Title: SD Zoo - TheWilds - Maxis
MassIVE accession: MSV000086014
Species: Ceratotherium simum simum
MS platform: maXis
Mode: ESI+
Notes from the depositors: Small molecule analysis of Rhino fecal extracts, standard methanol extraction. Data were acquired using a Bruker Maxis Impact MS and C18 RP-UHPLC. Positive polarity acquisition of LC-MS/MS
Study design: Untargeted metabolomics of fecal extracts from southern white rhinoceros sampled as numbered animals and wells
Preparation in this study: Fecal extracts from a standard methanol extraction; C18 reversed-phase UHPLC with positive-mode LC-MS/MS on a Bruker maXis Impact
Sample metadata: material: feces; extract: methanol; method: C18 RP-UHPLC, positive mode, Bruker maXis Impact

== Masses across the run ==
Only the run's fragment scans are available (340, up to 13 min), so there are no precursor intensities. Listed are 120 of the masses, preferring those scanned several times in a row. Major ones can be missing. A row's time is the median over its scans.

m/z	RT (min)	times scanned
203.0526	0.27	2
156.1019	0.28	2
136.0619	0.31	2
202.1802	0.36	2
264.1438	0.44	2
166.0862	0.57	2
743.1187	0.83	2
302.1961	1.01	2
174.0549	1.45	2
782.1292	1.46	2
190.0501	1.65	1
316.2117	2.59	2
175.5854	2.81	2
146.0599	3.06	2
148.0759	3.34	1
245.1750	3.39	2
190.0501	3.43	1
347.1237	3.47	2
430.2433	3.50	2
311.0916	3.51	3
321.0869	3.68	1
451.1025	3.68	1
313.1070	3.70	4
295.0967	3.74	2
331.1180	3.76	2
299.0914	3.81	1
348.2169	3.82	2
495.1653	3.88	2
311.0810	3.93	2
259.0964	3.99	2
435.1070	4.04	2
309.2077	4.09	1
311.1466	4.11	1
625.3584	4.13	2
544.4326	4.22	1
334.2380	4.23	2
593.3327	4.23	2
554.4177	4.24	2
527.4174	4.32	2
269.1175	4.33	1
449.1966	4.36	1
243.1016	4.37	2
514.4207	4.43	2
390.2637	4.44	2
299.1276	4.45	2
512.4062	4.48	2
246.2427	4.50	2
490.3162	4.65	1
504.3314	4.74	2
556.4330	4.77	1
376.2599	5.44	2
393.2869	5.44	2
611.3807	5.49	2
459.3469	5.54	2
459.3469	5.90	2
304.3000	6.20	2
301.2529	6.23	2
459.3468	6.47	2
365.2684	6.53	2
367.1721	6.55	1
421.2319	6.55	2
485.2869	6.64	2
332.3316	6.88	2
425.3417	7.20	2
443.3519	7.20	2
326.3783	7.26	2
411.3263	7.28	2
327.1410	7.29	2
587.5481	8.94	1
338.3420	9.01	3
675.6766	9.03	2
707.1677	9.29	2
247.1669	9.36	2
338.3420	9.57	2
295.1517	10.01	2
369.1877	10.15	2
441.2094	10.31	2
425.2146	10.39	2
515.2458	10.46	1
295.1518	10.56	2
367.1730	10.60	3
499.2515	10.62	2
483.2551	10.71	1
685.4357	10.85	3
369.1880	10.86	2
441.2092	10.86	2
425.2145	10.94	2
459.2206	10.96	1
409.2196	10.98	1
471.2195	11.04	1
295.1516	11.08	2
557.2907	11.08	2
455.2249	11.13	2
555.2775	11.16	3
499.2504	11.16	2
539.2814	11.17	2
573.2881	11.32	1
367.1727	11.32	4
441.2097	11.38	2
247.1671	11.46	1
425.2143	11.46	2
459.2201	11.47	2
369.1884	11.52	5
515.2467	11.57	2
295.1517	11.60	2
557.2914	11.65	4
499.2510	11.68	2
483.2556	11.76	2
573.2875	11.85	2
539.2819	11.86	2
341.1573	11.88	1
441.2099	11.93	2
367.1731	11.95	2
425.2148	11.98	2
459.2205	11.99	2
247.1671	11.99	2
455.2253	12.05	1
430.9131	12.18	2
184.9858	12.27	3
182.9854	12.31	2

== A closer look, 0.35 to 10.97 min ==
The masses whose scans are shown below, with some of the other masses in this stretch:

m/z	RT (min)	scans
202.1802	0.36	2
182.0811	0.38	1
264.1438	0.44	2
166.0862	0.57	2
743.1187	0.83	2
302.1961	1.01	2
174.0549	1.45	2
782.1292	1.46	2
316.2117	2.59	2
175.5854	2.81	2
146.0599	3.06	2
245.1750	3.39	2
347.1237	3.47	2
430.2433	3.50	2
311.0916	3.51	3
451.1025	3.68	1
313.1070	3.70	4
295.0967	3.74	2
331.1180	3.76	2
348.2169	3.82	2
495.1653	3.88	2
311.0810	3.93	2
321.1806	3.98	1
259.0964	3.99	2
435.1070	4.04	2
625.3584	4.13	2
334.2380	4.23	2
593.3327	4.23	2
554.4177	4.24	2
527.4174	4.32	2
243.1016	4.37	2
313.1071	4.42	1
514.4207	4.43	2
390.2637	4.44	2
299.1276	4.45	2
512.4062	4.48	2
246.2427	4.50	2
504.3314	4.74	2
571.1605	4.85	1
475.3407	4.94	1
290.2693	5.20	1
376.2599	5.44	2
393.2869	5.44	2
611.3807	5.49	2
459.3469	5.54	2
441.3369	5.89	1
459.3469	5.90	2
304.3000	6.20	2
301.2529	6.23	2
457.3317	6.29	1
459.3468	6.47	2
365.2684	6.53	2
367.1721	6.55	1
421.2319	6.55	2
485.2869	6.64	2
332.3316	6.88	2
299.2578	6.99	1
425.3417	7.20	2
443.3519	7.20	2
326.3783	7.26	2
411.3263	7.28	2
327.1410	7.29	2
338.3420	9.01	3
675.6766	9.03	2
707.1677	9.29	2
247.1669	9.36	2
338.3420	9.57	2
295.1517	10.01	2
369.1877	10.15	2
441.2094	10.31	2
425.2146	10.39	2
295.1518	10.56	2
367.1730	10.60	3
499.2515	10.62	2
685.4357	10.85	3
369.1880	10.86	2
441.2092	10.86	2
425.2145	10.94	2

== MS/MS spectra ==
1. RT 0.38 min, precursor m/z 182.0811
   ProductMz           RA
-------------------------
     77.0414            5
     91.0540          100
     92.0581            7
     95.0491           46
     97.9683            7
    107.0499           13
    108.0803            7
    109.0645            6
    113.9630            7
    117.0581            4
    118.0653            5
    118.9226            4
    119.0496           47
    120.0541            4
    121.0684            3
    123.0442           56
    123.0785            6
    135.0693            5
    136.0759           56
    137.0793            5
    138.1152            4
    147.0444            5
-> [M+H]+ of Tyrosine (C9H11NO3); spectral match. NC(Cc1ccc(O)cc1)C(=O)O Stereochemistry is not determined.
Peaks:
m/z 91.0540 C7H7+ benzyl/tropylium
m/z 95.0491 C6H7O+ (C3H5NO2 lost)
m/z 107.0499 C7H7O+ hydroxybenzyl
m/z 109.0645 C7H9O+ (C2H3NO2 lost)
m/z 118.0653 C8H8N+ (CH2O2 + H2O lost)
m/z 119.0496 C8H7O+ (CH5NO2 lost)
m/z 136.0759 C8H10NO+ tyrosine immonium
m/z 147.0444 C9H7O2+ (H2O + NH3 lost)

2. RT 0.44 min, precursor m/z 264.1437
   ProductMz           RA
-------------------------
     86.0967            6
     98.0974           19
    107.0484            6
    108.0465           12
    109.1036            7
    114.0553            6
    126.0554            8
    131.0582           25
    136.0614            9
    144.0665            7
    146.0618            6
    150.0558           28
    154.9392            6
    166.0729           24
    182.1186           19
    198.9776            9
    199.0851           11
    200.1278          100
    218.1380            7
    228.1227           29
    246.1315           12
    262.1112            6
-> C11H22NO6+; most likely C11H21NO6 as [M+H]+. No structure assigned. Estimated probability 0.93.
Peaks:
m/z 86.0967 C5H12N+ (C6H10O6 lost)
m/z 98.0974 C6H12N+ (C5H10O6 lost)
m/z 107.0484 C7H7O+
m/z 114.0553 C5H8NO2+ (C6H14O4 lost)
m/z 126.0554 C6H8NO2+
m/z 136.0614 C4H10NO4+ (C7H12O2 lost)
m/z 144.0665 C6H10NO3+ (C5H12O3 lost)
m/z 150.0558 C8H8NO2+
m/z 182.1186 C10H16NO2+
m/z 200.1278 C10H18NO3+ (CH2O2 + H2O lost)
m/z 218.1380 C10H20NO4+ (CH2O2 lost)
m/z 228.1227 C11H18NO4+ (2 H2O lost)
Candidates for C11H21NO6 [M+H]+, with the chance of each:
CC(C)CC(NCC(=O)C(O)C(O)CO)C(=O)O (0.12)
CC(C)CC(NCC1(O)OCC(O)C1O)C(=O)O (in silico) (0.11)
none of these (0.77)

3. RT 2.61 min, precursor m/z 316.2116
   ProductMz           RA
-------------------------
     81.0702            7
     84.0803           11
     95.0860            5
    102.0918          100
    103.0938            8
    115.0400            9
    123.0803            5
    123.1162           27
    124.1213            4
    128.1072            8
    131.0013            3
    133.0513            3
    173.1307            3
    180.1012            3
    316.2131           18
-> C16H30NO5+; most likely C16H29NO5 as [M+H]+. No structure assigned. Estimated probability 0.90. Class: Fatty Acyls.
Peaks:
m/z 81.0702 C6H9+
m/z 84.0803 C5H10N+
m/z 95.0860 C7H11+
m/z 102.0918 C5H12NO+
m/z 115.0400 C5H7O3+
m/z 123.0803 C8H11O+ (C8H19NO4 lost)
m/z 123.1162 C9H15+ (C7H15NO5 lost)
m/z 128.1072 C7H14NO+ (C9H16O4 lost)
m/z 316.2131 C16H30NO5+ (precursor)
Candidates for C16H29NO5 [M+H]+, with the chance of each:
COC(=O)CCC(=O)OCCN1C(C)(C)CC(O)CC1(C)C (0.11)
CC1(C)CC(OC(=O)CCCC(=O)O)CC(C)(C)N1CCO (in silico) (0.03)
COC(=O)CCC(=O)OC1CC(C)(C)N(CCO)C(C)(C)C1 (in silico) (0.03)
none of these (0.83)

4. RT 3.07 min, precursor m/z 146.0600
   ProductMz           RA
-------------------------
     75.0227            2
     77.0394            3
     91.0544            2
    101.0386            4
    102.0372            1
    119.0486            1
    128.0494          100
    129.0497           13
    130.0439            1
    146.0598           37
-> Ion formula C9H8NO+; adduct and structure open. Estimated probability 1.00.
Peaks:
m/z 101.0386 C8H5+ (CH3NO lost)
m/z 128.0494 C9H6N+ (H2O lost)
m/z 146.0598 C9H8NO+ (precursor)

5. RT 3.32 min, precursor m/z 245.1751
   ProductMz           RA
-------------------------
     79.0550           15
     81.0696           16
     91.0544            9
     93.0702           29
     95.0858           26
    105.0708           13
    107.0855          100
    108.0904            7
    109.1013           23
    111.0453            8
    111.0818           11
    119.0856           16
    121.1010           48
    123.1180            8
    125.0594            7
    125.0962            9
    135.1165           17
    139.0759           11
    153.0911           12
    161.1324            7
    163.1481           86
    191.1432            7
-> C13H25O4+; most likely C13H24O4 as [M+H]+. No structure assigned. Estimated probability 0.95. Class: Prenol lipids.
Peaks:
m/z 79.0550 C6H7+
m/z 81.0696 C6H9+ (C7H16O4 lost)
m/z 91.0544 C7H7+
m/z 93.0702 C7H9+
m/z 95.0858 C7H11+ (C6H14O4 lost)
m/z 105.0708 C8H9+
m/z 107.0855 C8H11+
m/z 109.1013 C8H13+ (C5H12O4 lost)
m/z 119.0856 C9H11+
m/z 121.1010 C9H13+
m/z 125.0594 C7H9O2+
m/z 125.0962 C8H13O+ (C5H12O3 lost)
m/z 135.1165 C10H15+
m/z 161.1324 C12H17+
m/z 163.1481 C12H19+
m/z 191.1432 C13H19O+ (3 H2O lost)

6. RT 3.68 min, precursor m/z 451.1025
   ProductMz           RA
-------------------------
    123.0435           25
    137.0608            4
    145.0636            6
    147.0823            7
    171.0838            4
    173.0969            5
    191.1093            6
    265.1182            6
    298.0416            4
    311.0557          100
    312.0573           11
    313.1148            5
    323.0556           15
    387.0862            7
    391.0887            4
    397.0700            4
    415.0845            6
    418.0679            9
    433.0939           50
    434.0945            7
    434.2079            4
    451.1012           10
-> C24H19O9+; most likely C24H18O9 as [M+H]+. No structure assigned. Estimated probability 0.92.
Peaks:
m/z 173.0969 C12H13O+
m/z 311.0557 C17H11O6+ (C7H8O3 lost)
m/z 323.0556 C18H11O6+ (C6H8O3 lost)
m/z 387.0862 C23H15O6+ (CH2O2 + H2O lost)
m/z 397.0700 C24H13O6+ (3 H2O lost)
m/z 451.1012 C24H19O9+ (precursor)

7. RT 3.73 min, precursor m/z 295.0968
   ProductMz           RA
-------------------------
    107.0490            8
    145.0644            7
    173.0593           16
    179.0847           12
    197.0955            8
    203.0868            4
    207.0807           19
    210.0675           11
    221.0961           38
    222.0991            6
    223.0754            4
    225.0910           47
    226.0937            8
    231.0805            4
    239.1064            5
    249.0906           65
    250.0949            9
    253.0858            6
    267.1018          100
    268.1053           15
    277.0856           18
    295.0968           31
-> Ion formula C18H15O4+; adduct and structure open. Estimated probability 1.00.
Peaks:
m/z 107.0490 C7H7O+ (C11H8O3 lost)
m/z 145.0644 C10H9O+ (C8H6O3 lost)
m/z 173.0593 C11H9O2+ (C7H6O2 lost)
m/z 197.0955 C14H13O+ (C4H2O3 lost)
m/z 207.0807 C15H11O+ (C3H4O3 lost)
m/z 210.0675 C14H10O2+•
m/z 221.0961 C16H13O+ (C2H2O3 lost)
m/z 225.0910 C15H13O2+ (C3H2O2 lost)
m/z 239.1064 C16H15O2+ (C2O2 lost)
m/z 249.0906 C17H13O2+ (CH2O2 lost)
m/z 253.0858 C16H13O3+ (C2H2O lost)
m/z 267.1018 C17H15O3+ (CO lost)
m/z 277.0856 C18H13O3+ (H2O lost)
m/z 295.0968 C18H15O4+ (precursor)

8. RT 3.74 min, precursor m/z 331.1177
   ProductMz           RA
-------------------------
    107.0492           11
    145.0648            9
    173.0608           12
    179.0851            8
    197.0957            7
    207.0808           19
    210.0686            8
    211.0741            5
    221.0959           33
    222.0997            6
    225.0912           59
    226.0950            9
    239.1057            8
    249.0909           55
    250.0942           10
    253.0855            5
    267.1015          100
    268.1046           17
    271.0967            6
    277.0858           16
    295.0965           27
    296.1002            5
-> C18H19O6+; most likely C18H18O6 as [M+H]+. No structure assigned. Estimated probability 1.00.
Peaks:
m/z 107.0492 C7H7O+
m/z 145.0648 C10H9O+ (C8H10O5 lost)
m/z 173.0608 C11H9O2+ (C7H10O4 lost)
m/z 179.0851 C14H11+ (C4H8O6 lost)
m/z 197.0957 C14H13O+ (C4H6O5 lost)
m/z 207.0808 C15H11O+ (C3H8O5 lost)
m/z 221.0959 C16H13O+ (C2H6O5 lost)
m/z 225.0912 C15H13O2+ (C3H6O4 lost)
m/z 249.0909 C17H13O2+
m/z 253.0855 C16H13O3+ (C2H6O3 lost)
m/z 267.1015 C17H15O3+ (CH2O2 + H2O lost)
m/z 271.0967 C16H15O4+ (C2H4O2 lost)
m/z 277.0858 C18H13O3+ (3 H2O lost)
m/z 295.0965 C18H15O4+ (2 H2O lost)

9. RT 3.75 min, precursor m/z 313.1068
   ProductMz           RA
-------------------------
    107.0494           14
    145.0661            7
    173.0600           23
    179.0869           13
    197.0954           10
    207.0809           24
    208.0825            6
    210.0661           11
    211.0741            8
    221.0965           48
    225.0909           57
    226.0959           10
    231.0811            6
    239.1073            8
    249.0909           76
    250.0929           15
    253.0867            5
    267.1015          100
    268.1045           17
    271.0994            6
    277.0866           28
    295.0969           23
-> Appears at about the same time as scan 8, and the two masses fit one molecule, C18H18O6, as [M+H]+ there and [M+H-H2O]+ here. So this ion is probably C18H17O5+.
Peaks:
m/z 107.0494 C7H7O+
m/z 173.0600 C11H9O2+ (C7H8O3 lost)
m/z 197.0954 C14H13O+ (C4H4O4 lost)
m/z 207.0809 C15H11O+ (C3H6O4 lost)
m/z 221.0965 C16H13O+ (C2H4O4 lost)
m/z 225.0909 C15H13O2+ (C3H4O3 lost)
m/z 231.0811 C17H11O+
m/z 239.1073 C16H15O2+ (C2H2O3 lost)
m/z 249.0909 C17H13O2+ (CH2O2 + H2O lost)
m/z 253.0867 C16H13O3+ (C2H4O2 lost)
m/z 267.1015 C17H15O3+ (CH2O2 lost)
m/z 277.0866 C18H13O3+ (2 H2O lost)
m/z 295.0969 C18H15O4+ (H2O lost)

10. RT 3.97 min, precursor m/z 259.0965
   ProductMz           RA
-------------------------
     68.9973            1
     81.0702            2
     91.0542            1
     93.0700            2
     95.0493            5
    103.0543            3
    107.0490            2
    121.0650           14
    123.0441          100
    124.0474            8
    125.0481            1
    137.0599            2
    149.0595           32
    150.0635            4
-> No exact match. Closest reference: Equol, Oc1ccc(C2COc3cc(O)ccc3C2)cc1 ([M+H]+ 243.1016), shifted by +15.9949 (+O). Likely C15H14O4, observed as [M+H]+. Reads as an extra oxygen (hydroxylated or oxidized form). The formula is firmer than the structure.
Peaks:
m/z 91.0542 C7H7+ (C8H8O4 lost)
m/z 95.0493 C6H7O+ (C9H8O3 lost)
m/z 103.0543 C8H7+ (C7H8O4 lost)
m/z 107.0490 C7H7O+ (C8H8O3 lost)
m/z 121.0650 C8H9O+ (C7H6O3 lost)
m/z 137.0599 C8H9O2+ (C7H6O2 lost)
m/z 149.0595 C9H9O2+ (C6H6O2 lost)

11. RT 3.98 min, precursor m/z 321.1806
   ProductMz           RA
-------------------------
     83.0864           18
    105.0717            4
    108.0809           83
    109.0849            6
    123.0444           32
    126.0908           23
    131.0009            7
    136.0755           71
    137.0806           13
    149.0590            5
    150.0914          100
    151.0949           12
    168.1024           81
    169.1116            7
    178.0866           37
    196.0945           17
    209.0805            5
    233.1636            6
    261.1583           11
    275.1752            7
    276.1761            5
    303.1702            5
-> C17H25N2O4+; most likely C17H24N2O4 as [M+H]+. No structure assigned. Estimated probability 0.88.
Peaks:
m/z 83.0864 C6H11+
m/z 108.0809 C7H10N+
m/z 126.0908 C7H12NO+ (C10H13NO3 lost)
m/z 136.0755 C8H10NO+ (C9H15NO3 lost)
m/z 149.0590 C9H9O2+ (C8H16N2O2 lost)
m/z 150.0914 C9H12NO+ (C8H13NO3 lost)
m/z 168.1024 C9H14NO2+ (C8H11NO2 lost)
m/z 178.0866 C10H12NO2+ (C7H13NO2 lost)
m/z 209.0805 C11H13O4+ (C6H12N2 lost)
m/z 275.1752 C16H23N2O2+ (CH2O2 lost)
m/z 303.1702 C17H23N2O3+ (H2O lost)

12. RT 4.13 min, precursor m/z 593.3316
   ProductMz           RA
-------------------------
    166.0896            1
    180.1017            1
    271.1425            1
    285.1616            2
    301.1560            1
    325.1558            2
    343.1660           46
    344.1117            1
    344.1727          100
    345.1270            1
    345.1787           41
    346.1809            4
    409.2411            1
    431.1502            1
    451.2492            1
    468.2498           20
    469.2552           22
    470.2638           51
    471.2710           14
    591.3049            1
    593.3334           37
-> C33H45N4O6+; most likely C33H44N4O6 as [M+H]+. No structure assigned. Estimated probability 0.97.
Peaks:
m/z 343.1660 C19H23N2O4+
m/z 344.1727 C19H24N2O4+•
m/z 468.2498 C26H34N3O5+ (C7H11NO lost)
m/z 470.2638 C26H36N3O5+ (C7H9NO lost)
m/z 593.3334 C33H45N4O6+ (precursor)
Candidates for C33H44N4O6 [M+H]+, with the chance of each:
Urobilinogen, CCC1=C(C)C(Cc2[nH]c(Cc3[nH]c(CC4NC(=O)C(C)=C4CC)c(C)c3CCC(=O)O)c(CCC(=O)O)c2C)NC1=O (0.49)
CCC1=C(C)C(Cc2[nH]c(Cc3[nH]c(CC4NC(=O)C(CC)=C4C)c(C)c3CCC(=O)O)c(CCC(=O)O)c2C)NC1=O (0.03)
CCC=C(C)C(Cc1[nH]c(C=C2N=C(CC3NC(=O)C(C)=C3CC)C(C)=C2CCC(=O)O)c(CCC(=O)O)c1C)NC=O (0.03)
none of these (0.45)

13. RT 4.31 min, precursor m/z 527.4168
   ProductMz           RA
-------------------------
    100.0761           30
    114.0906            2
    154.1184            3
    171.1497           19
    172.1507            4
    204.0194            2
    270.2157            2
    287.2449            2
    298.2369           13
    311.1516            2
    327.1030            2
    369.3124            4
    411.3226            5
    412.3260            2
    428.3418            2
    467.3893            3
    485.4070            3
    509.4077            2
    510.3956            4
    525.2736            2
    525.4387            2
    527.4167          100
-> C28H55N4O5+; most likely C28H54N4O5 as [M+H]+. No structure assigned. Estimated probability 0.95. Class: Fatty Acyls.
Peaks:
m/z 100.0761 C5H10NO+
m/z 114.0906 C6H12NO+
m/z 171.1497 C9H19N2O+
m/z 287.2449 C14H31N4O2+
m/z 369.3124 C21H41N2O3+ (C7H14N2O2 lost)
m/z 411.3226 C23H43N2O4+ (C5H12N2O lost)
m/z 485.4070 C26H53N4O4+ (C2H2O lost)
m/z 509.4077 C28H53N4O4+ (H2O lost)
m/z 527.4167 C28H55N4O5+ (precursor)

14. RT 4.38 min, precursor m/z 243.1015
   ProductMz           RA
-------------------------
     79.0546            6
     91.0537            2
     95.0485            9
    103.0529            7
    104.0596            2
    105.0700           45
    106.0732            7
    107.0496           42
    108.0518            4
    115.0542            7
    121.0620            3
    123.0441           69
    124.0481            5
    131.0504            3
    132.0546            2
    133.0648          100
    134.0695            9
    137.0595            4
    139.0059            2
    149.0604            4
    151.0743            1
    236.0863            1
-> C15H14O3, seen as [M+H]+. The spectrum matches Equol, Oc1ccc(C2COc3cc(O)ccc3C2)cc1 (MSI level 2). Isomers are not excluded.
Peaks:
m/z 79.0546 C6H7+ (C9H8O3 lost)
m/z 95.0485 C6H7O+ (C9H8O2 lost)
m/z 105.0700 C8H9+ (C7H6O3 lost)
m/z 107.0496 C7H7O+ hydroxybenzyl
m/z 133.0648 C9H9O+ (C6H6O2 lost)
m/z 149.0604 C9H9O2+ (C6H6O lost)

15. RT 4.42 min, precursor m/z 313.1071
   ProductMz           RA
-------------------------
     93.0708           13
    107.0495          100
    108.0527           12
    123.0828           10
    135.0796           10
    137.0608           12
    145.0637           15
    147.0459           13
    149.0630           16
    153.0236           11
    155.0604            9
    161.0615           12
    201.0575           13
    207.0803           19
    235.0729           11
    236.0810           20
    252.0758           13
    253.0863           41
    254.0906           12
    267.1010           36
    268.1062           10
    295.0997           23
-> C18H17O5+; most likely C18H16O5 as [M+H]+. No structure assigned. Estimated probability 0.93.
Peaks:
m/z 93.0708 C7H9+
m/z 107.0495 C7H7O+
m/z 135.0796 C9H11O+ (C9H6O4 lost)
m/z 207.0803 C15H11O+ (C3H6O4 lost)
m/z 253.0863 C16H13O3+ (C2H4O2 lost)
m/z 267.1010 C17H15O3+ (CH2O2 lost)

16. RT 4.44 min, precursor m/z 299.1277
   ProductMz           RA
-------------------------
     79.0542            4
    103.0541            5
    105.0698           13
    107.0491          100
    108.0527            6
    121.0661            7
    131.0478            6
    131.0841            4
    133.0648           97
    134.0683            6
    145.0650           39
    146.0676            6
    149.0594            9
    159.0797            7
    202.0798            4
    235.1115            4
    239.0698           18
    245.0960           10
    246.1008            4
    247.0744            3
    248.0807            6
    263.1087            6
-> Formula C18H18O4, ion [M+H]+. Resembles Enterolactone (O=C1OCC(Cc2cccc(O)c2)C1Cc1cccc(O)c1) but not peak for peak; possibly an isomer.
Peaks:
m/z 105.0698 C8H9+ (C10H10O4 lost)
m/z 107.0491 C7H7O+ (C11H12O3 lost)
m/z 133.0648 C9H9O+ (C9H10O3 lost)
m/z 145.0650 C10H9O+ (C8H10O3 lost)
m/z 149.0594 C9H9O2+ (C9H10O2 lost)
m/z 159.0797 C11H11O+ (C7H8O3 lost)
m/z 235.1115 C17H15O+ (CH2O2 + H2O lost)
m/z 245.0960 C18H13O+ (3 H2O lost)

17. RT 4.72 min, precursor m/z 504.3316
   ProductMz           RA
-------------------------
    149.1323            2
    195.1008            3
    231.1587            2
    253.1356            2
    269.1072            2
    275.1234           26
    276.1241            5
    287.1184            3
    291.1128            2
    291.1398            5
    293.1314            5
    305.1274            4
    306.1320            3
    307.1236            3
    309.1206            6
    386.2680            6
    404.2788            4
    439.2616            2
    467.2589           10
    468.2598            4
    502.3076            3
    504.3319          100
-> Tentative composition C29H46NO6+. A better scan would help confirm this.

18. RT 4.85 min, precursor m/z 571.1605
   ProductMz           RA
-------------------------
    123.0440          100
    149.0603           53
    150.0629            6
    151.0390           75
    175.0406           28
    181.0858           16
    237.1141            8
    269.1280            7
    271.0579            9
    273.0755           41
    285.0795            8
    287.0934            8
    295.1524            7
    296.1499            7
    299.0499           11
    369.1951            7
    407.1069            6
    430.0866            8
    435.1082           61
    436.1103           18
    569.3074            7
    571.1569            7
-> Tentative composition C32H27O10+. Estimated probability 0.68.
Peaks:
m/z 149.0603 C9H9O2+
m/z 151.0390 C8H7O3+
m/z 181.0858 C10H13O3+
m/z 273.0755 C15H13O5+
m/z 435.1082 C24H19O8+ (C8H8O2 lost)
m/z 571.1569 C32H27O10+ (precursor)

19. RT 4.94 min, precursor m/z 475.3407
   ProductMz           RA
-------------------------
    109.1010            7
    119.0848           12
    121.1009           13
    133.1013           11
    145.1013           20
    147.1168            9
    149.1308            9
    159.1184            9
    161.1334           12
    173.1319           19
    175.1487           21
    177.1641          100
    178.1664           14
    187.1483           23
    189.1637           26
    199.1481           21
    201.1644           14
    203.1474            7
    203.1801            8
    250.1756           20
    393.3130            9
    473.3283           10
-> C29H47O5+; most likely C29H46O5 as [M+H]+. No structure assigned. Estimated probability 0.92.
Peaks:
m/z 109.1010 C8H13+
m/z 119.0848 C9H11+
m/z 121.1009 C9H13+
m/z 133.1013 C10H13+
m/z 145.1013 C11H13+
m/z 147.1168 C11H15+
m/z 161.1334 C12H17+
m/z 173.1319 C13H17+
m/z 175.1487 C13H19+
m/z 177.1641 C13H21+
m/z 187.1483 C14H19+
m/z 189.1637 C14H21+
m/z 199.1481 C15H19+
m/z 201.1644 C15H21+
m/z 203.1801 C15H23+

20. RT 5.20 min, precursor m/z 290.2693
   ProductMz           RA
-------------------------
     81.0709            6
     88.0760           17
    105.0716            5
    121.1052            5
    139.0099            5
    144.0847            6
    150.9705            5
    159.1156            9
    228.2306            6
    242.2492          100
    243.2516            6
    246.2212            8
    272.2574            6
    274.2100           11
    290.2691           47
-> Tentative composition C16H36NO3+. Another ion of the same compound would help confirm this.

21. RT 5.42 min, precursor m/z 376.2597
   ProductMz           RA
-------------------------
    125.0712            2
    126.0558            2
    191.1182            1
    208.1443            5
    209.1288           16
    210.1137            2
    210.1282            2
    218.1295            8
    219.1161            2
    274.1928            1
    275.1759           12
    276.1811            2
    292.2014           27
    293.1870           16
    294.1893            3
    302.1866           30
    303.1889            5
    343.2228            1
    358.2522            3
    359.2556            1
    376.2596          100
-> Ion formula C21H34N3O3+; adduct and structure open. Estimated probability 0.94.
Peaks:
m/z 125.0712 C6H9N2O+
m/z 126.0558 C6H8NO2+
m/z 208.1443 C11H18N3O+ (C10H16O2 lost)
m/z 209.1288 C11H17N2O2+ (C10H17NO lost)
m/z 218.1295 C12H16N3O+ (C9H18O2 lost)
m/z 275.1759 C16H23N2O2+ (C5H11NO lost)
m/z 292.2014 C16H26N3O2+ (C5H8O lost)
m/z 293.1870 C16H25N2O3+ (C5H9N lost)
m/z 302.1866 C17H24N3O2+ (C4H10O lost)
m/z 376.2596 C21H34N3O3+ (precursor)

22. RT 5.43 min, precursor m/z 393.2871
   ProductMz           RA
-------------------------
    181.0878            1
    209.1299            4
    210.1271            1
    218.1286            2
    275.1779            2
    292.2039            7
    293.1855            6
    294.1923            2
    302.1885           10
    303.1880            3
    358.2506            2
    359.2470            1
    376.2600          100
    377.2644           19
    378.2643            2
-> [M+NH4]+ of C21H33N3O3; best candidate, uncertain: CC(C)(C)C(=O)Nc1cc(NC(=O)C(C)(C)C)cc(NC(=O)C(C)(C)C)c1. Estimated probability 0.67.
Peaks:
m/z 293.1855 C16H25N2O3+ (C5H12N2 lost)
m/z 302.1885 C19H26O3+•
m/z 376.2600 C21H34N3O3+ (NH3 lost)
Candidates for C21H33N3O3 [M+NH4]+, with the chance of each:
CC(C)(C)C(=O)Nc1cc(NC(=O)C(C)(C)C)cc(NC(=O)C(C)(C)C)c1 (0.67)
N-[3,5-bis(2-methylbutanoylamino)phenyl]-2-methylbutanamide, CCC(C)C(=O)Nc1cc(NC(=O)C(C)CC)cc(NC(=O)C(C)CC)c1 (0.05)
none of these (0.28)

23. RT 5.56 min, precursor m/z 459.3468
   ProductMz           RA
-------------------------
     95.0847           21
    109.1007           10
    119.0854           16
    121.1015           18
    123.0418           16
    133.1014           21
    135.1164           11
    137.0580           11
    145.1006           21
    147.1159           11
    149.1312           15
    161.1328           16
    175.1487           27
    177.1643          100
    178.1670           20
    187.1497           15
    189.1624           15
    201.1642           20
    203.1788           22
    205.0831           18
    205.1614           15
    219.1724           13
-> C29H47O4+; most likely C29H46O4 as [M+H]+. No structure assigned. Estimated probability 0.95.
Peaks:
m/z 95.0847 C7H11+
m/z 109.1007 C8H13+
m/z 119.0854 C9H11+
m/z 121.1015 C9H13+
m/z 133.1014 C10H13+
m/z 135.1164 C10H15+
m/z 145.1006 C11H13+
m/z 161.1328 C12H17+
m/z 175.1487 C13H19+
m/z 177.1643 C13H21+
m/z 201.1642 C15H21+
m/z 203.1788 C15H23+

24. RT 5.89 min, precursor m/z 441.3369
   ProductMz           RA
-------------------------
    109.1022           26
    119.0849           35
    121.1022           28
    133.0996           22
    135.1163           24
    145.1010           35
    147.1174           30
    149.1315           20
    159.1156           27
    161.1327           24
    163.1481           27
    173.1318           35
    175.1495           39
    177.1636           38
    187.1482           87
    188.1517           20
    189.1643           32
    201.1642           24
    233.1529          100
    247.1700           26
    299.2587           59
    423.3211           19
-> Ion formula C29H45O3+; adduct and structure open. Estimated probability 1.00.
Peaks:
m/z 109.1022 C8H13+
m/z 119.0849 C9H11+
m/z 121.1022 C9H13+
m/z 135.1163 C10H15+
m/z 145.1010 C11H13+
m/z 147.1174 C11H15+
m/z 161.1327 C12H17+
m/z 163.1481 C12H19+
m/z 173.1318 C13H17+
m/z 177.1636 C13H21+
m/z 187.1482 C14H19+
m/z 189.1643 C14H21+
m/z 201.1642 C15H21+
m/z 233.1529 C15H21O2+
m/z 247.1700 C16H23O2+ (C13H22O lost)
m/z 299.2587 C18H35O3+ (C11H10 lost)

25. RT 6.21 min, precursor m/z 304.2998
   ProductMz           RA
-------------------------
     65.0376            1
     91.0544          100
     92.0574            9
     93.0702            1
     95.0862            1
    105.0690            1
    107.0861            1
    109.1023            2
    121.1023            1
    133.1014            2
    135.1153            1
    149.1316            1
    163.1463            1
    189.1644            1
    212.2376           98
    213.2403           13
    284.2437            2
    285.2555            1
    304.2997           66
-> [M]+ of C21H38N: Benzododecinium, CCCCCCCCCCCC[N+](C)(C)Cc1ccccc1, or an isomer much like it. Estimated probability 0.95.
Peaks:
m/z 91.0544 C7H7+
m/z 212.2376 C14H30N+ (C7H8 lost)
m/z 304.2997 C21H38N+ (precursor)

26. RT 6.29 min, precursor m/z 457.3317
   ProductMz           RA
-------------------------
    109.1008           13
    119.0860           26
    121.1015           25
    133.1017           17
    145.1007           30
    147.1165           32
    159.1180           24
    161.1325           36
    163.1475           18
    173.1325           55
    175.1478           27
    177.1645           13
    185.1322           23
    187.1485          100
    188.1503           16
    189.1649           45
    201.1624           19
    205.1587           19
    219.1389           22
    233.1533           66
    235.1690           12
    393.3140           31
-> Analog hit: Platanic acid | CC(=O)C1CCC2(C(=O)O)CCC3(C)C(CCC4C5(C)CCC(O)C(C)(C)C5CCC43C)C12 | [M+H]+ | delta -2.0157 | -H2. So [M+H]+ of C29H44O4. The scaffold is a hypothesis.
Peaks:
m/z 109.1008 C8H13+
m/z 119.0860 C9H11+
m/z 121.1015 C9H13+
m/z 133.1017 C10H13+
m/z 145.1007 C11H13+
m/z 147.1165 C11H15+
m/z 161.1325 C12H17+
m/z 163.1475 C12H19+
m/z 173.1325 C13H17+
m/z 175.1478 C13H19+
m/z 177.1645 C13H21+
m/z 185.1322 C14H17+
m/z 187.1485 C14H19+
m/z 189.1649 C14H21+
m/z 205.1587 C14H21O+
m/z 219.1389 C14H19O2+
m/z 233.1533 C15H21O2+

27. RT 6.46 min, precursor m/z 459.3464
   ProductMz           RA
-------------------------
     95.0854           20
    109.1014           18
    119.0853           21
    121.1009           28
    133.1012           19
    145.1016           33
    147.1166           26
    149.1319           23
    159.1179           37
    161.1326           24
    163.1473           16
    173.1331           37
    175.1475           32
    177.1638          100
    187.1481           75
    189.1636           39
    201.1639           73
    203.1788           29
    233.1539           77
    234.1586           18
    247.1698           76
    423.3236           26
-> C29H47O4+; most likely C29H46O4 as [M+H]+. No structure assigned. Estimated probability 0.99.
Peaks:
m/z 95.0854 C7H11+
m/z 109.1014 C8H13+
m/z 119.0853 C9H11+
m/z 121.1009 C9H13+
m/z 133.1012 C10H13+
m/z 145.1016 C11H13+
m/z 147.1166 C11H15+
m/z 149.1319 C11H17+
m/z 159.1179 C12H15+
m/z 161.1326 C12H17+
m/z 163.1473 C12H19+
m/z 173.1331 C13H17+
m/z 175.1475 C13H19+
m/z 177.1638 C13H21+
m/z 187.1481 C14H19+
m/z 189.1636 C14H21+
m/z 201.1639 C15H21+
m/z 203.1788 C15H23+
m/z 233.1539 C15H21O2+
m/z 247.1698 C16H23O2+

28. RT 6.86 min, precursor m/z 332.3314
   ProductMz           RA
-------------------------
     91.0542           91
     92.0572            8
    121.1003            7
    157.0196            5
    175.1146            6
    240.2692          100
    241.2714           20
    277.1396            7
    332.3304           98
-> [M]+ of C23H42N: Benzyl-dimethyl-tetradecylammonium, CCCCCCCCCCCCCC[N+](C)(C)Cc1ccccc1, or an isomer much like it. Estimated probability 0.96. Class: Benzene and substituted derivatives.
Peaks:
m/z 91.0542 C7H7+
m/z 121.1003 C9H13+
m/z 240.2692 C16H34N+ (C7H8 lost)
m/z 332.3304 C23H42N+ (precursor)

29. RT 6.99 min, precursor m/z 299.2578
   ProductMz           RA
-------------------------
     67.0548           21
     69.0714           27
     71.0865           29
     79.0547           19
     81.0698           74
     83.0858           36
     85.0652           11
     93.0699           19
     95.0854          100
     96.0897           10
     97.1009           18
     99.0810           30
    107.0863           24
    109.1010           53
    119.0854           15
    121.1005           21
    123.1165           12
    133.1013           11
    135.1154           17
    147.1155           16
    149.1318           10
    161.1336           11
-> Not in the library, but it fragments like FA 18:2;O offset by +2.0157 = +H2. Likely C18H34O3, observed as [M+H]+. Likely change: two more hydrogens (a reduced form). The formula is firmer than the structure.
Peaks:
m/z 67.0548 C5H7+
m/z 71.0865 C5H11+
m/z 79.0547 C6H7+
m/z 81.0698 C6H9+
m/z 83.0858 C6H11+
m/z 85.0652 C5H9O+
m/z 93.0699 C7H9+
m/z 95.0854 C7H11+
m/z 97.1009 C7H13+
m/z 99.0810 C6H11O+
m/z 107.0863 C8H11+
m/z 109.1010 C8H13+ (C10H22O3 lost)
m/z 119.0854 C9H11+
m/z 121.1005 C9H13+
m/z 123.1165 C9H15+ (C9H20O3 lost)
m/z 133.1013 C10H13+
m/z 149.1318 C11H17+

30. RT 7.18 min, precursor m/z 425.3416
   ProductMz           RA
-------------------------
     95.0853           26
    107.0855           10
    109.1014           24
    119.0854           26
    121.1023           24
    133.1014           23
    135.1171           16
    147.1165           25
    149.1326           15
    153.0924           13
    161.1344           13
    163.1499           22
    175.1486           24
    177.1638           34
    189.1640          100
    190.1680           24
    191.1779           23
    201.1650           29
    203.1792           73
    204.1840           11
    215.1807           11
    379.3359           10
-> Ion formula C29H45O2+; adduct and structure open. Estimated probability 1.00.
Peaks:
m/z 95.0853 C7H11+
m/z 107.0855 C8H11+
m/z 109.1014 C8H13+
m/z 119.0854 C9H11+
m/z 133.1014 C10H13+
m/z 135.1171 C10H15+
m/z 147.1165 C11H15+
m/z 149.1326 C11H17+
m/z 175.1486 C13H19+
m/z 177.1638 C13H21+
m/z 189.1640 C14H21+
m/z 203.1792 C15H23+
m/z 379.3359 C28H43+ (CH2O2 lost)

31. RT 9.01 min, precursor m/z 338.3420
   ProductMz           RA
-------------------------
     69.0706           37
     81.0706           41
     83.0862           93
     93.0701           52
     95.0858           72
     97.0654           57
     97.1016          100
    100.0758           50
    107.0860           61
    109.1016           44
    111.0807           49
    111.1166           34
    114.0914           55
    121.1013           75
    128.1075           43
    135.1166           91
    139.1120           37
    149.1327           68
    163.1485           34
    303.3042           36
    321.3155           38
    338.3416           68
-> Ion formula C22H44NO+; adduct and structure open. Estimated probability 1.00.
Peaks:
m/z 69.0706 C5H9+
m/z 81.0706 C6H9+
m/z 83.0862 C6H11+
m/z 93.0701 C7H9+
m/z 95.0858 C7H11+
m/z 97.0654 C6H9O+
m/z 97.1016 C7H13+
m/z 100.0758 C5H10NO+
m/z 107.0860 C8H11+
m/z 109.1016 C8H13+
m/z 111.0807 C7H11O+
m/z 111.1166 C8H15+
m/z 114.0914 C6H12NO+
m/z 121.1013 C9H13+
m/z 128.1075 C7H14NO+
m/z 135.1166 C10H15+
m/z 139.1120 C9H15O+ (C13H29N lost)
m/z 149.1327 C11H17+
m/z 163.1485 C12H19+
m/z 303.3042 C22H39+ (H2O + NH3 lost)
m/z 321.3155 C22H41O+ (NH3 lost)
m/z 338.3416 C22H44NO+ (precursor)

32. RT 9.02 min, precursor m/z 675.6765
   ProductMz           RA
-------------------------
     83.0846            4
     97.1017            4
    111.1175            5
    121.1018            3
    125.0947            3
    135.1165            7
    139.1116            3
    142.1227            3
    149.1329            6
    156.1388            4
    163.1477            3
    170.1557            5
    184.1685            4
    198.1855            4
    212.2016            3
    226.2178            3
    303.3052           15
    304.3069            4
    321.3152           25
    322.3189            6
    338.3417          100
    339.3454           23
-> Ion formula C44H87N2O2+; adduct and structure open. Estimated probability 0.99.
Peaks:
m/z 111.1175 C8H15+
m/z 135.1165 C10H15+
m/z 149.1329 C11H17+
m/z 303.3052 C22H39+
m/z 321.3152 C22H41O+
m/z 338.3417 C22H44NO+

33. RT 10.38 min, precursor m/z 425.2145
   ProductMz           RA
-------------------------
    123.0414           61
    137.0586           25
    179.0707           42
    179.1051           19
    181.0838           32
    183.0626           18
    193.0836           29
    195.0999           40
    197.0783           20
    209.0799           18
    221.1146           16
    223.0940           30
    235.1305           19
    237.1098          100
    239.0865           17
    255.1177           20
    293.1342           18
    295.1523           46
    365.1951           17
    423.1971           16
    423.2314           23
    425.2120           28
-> C20H34NaO8+; most likely C20H34O8 as [M+Na]+. No structure assigned. Estimated probability 0.91.
Peaks:
m/z 179.0707 C10H11O3+
m/z 179.1051 C9H16NaO2+
m/z 181.0838 C8H14NaO3+
m/z 183.0626 C7H12NaO4+
m/z 193.0836 C9H14NaO3+
m/z 195.0999 C9H16NaO3+
m/z 197.0783 C8H14NaO4+
m/z 221.1146 C11H18NaO3+
m/z 223.0940 C10H16NaO4+
m/z 235.1305 C12H20NaO3+ (C8H14O5 lost)
m/z 237.1098 C11H18NaO4+ (C9H16O4 lost)
m/z 295.1523 C14H24NaO5+ (C6H10O3 lost)
m/z 365.1951 C20H29O6+
m/z 425.2120 C20H34NaO8+ (precursor)

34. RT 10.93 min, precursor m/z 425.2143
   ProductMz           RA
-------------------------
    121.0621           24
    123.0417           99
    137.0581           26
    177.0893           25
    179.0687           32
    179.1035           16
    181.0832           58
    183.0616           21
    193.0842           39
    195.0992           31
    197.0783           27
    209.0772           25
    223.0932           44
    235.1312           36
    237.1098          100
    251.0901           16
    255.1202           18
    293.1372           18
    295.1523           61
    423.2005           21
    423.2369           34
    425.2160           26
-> C20H34NaO8+; most likely C20H34O8 as [M+Na]+. No structure assigned. Estimated probability 0.90.
Peaks:
m/z 121.0621 C6H10NaO+
m/z 137.0581 C6H10NaO2+
m/z 177.0893 C9H14NaO2+
m/z 179.0687 C8H12NaO3+
m/z 179.1035 C9H16NaO2+
m/z 181.0832 C8H14NaO3+
m/z 193.0842 C9H14NaO3+
m/z 195.0992 C9H16NaO3+
m/z 197.0783 C8H14NaO4+
m/z 235.1312 C12H20NaO3+ (C8H14O5 lost)
m/z 237.1098 C11H18NaO4+ (C9H16O4 lost)
m/z 251.0901 C11H16NaO5+ (C9H18O3 lost)
m/z 255.1202 C11H20NaO5+ (C9H14O3 lost)
m/z 295.1523 C14H24NaO5+ (C6H10O3 lost)
m/z 425.2160 C20H34NaO8+ (precursor)

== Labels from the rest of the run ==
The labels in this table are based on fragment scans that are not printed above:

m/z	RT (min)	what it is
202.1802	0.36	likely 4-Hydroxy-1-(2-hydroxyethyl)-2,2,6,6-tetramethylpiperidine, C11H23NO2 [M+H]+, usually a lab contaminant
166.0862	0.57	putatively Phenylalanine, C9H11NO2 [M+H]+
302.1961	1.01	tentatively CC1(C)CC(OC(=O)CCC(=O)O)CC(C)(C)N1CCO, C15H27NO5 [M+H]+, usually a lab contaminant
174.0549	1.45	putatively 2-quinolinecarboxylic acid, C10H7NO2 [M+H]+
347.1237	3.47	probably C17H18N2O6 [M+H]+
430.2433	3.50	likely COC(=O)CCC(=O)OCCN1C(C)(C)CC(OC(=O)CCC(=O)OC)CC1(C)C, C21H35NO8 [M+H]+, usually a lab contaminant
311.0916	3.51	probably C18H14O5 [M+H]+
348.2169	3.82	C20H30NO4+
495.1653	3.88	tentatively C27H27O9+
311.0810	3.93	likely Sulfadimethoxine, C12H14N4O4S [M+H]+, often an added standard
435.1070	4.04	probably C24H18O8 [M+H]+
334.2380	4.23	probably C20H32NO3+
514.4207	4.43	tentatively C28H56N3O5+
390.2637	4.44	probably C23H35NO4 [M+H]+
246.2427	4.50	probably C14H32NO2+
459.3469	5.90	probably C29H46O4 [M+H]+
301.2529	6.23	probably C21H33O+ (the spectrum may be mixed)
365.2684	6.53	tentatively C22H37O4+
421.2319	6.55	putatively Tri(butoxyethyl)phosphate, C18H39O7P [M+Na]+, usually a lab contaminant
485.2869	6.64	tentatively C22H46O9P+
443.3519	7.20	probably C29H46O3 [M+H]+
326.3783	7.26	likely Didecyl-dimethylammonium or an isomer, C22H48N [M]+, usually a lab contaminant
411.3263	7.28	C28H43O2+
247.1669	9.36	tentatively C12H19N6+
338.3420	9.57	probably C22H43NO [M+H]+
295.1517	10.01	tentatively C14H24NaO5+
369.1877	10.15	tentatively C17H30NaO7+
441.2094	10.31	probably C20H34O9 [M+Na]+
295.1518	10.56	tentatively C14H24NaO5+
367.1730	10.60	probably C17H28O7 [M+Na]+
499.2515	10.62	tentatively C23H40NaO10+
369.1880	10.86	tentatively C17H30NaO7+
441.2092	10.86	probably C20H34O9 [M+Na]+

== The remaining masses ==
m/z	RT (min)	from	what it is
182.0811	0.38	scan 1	putatively Tyrosine, C9H11NO3 [M+H]+
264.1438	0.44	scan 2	probably C11H21NO6 [M+H]+
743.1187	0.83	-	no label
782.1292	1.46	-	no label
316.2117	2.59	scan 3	probably C16H29NO5 [M+H]+
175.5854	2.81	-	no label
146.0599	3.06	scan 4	C9H8NO+
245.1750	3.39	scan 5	probably C13H24O4 [M+H]+
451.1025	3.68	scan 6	probably C24H18O9 [M+H]+
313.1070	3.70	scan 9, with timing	probably [M+H-H2O]+ of the molecule that gives 331.1180 (C18H18O6)
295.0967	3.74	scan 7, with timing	probably [M+H-2H2O]+ of the molecule that gives 331.1180 (C18H18O6)
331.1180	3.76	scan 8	probably C18H18O6 [M+H]+
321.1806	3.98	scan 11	probably C17H24N2O4 [M+H]+
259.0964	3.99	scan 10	probably C15H14O4 [M+H]+
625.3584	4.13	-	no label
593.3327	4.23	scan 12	probably C33H44N4O6 [M+H]+
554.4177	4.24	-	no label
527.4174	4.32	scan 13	probably C28H54N4O5 [M+H]+
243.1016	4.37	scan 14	putatively Equol, C15H14O3 [M+H]+
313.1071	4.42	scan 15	probably C18H16O5 [M+H]+
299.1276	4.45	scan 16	tentatively Enterolactone or an isomer, C18H18O4 [M+H]+
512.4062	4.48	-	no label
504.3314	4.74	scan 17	tentatively C29H46NO6+
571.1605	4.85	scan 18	tentatively C32H27O10+
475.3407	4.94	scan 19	probably C29H46O5 [M+H]+
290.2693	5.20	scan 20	tentatively C16H36NO3+
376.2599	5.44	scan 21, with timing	probably [M+H]+ of the molecule that gives 393.2869 (C21H33N3O3), usually a lab contaminant
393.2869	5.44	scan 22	tentatively CC(C)(C)C(=O)Nc1cc(NC(=O)C(C)(C)C)cc(NC(=O)C(C)(C)C)c1, C21H33N3O3 [M+NH4]+, usually a lab contaminant
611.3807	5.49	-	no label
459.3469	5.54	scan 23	probably C29H46O4 [M+H]+
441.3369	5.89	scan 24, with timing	probably [M+H-H2O]+ of the molecule that gives 459.3469 (C29H46O4)
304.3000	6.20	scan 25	Benzododecinium or an isomer, C21H38N [M]+, usually a lab contaminant
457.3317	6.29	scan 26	probably C29H44O4 [M+H]+
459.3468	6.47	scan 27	probably C29H46O4 [M+H]+
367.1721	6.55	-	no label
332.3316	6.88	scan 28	Benzyl-dimethyl-tetradecylammonium or an isomer, C23H42N [M]+, usually a lab contaminant
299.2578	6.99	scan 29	probably C18H34O3 [M+H]+
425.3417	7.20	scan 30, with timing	probably [M+H-H2O]+ of the molecule that gives 443.3519 (C29H46O3)
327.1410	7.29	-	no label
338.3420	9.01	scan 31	C22H44NO+
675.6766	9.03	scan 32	C44H87N2O2+
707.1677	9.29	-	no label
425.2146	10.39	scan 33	probably C20H34O8 [M+Na]+
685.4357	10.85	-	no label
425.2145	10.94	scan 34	probably C20H34O8 [M+Na]+

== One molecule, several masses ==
- At 3.76 min, 3 masses probably come from one molecule, C18H18O6: 331.1180 [M+H]+, 313.1070 [M+H-H2O]+ and 295.0967 [M+H-2H2O]+.
- At 5.44 min, 2 masses probably come from one molecule, tentatively CC(C)(C)C(=O)Nc1cc(NC(=O)C(C)(C)C)cc(NC(=O)C(C)(C)C)c1 (C21H33N3O3), usually a lab contaminant: 393.2869 [M+NH4]+ and 376.2599 [M+H]+.
- At 5.90 min, 2 masses probably come from one molecule, C29H46O4: 459.3469 [M+H]+ and 441.3369 [M+H-H2O]+.
- At 7.20 min, 2 masses probably come from one molecule, C29H46O3: 443.3519 [M+H]+ and 425.3417 [M+H-H2O]+.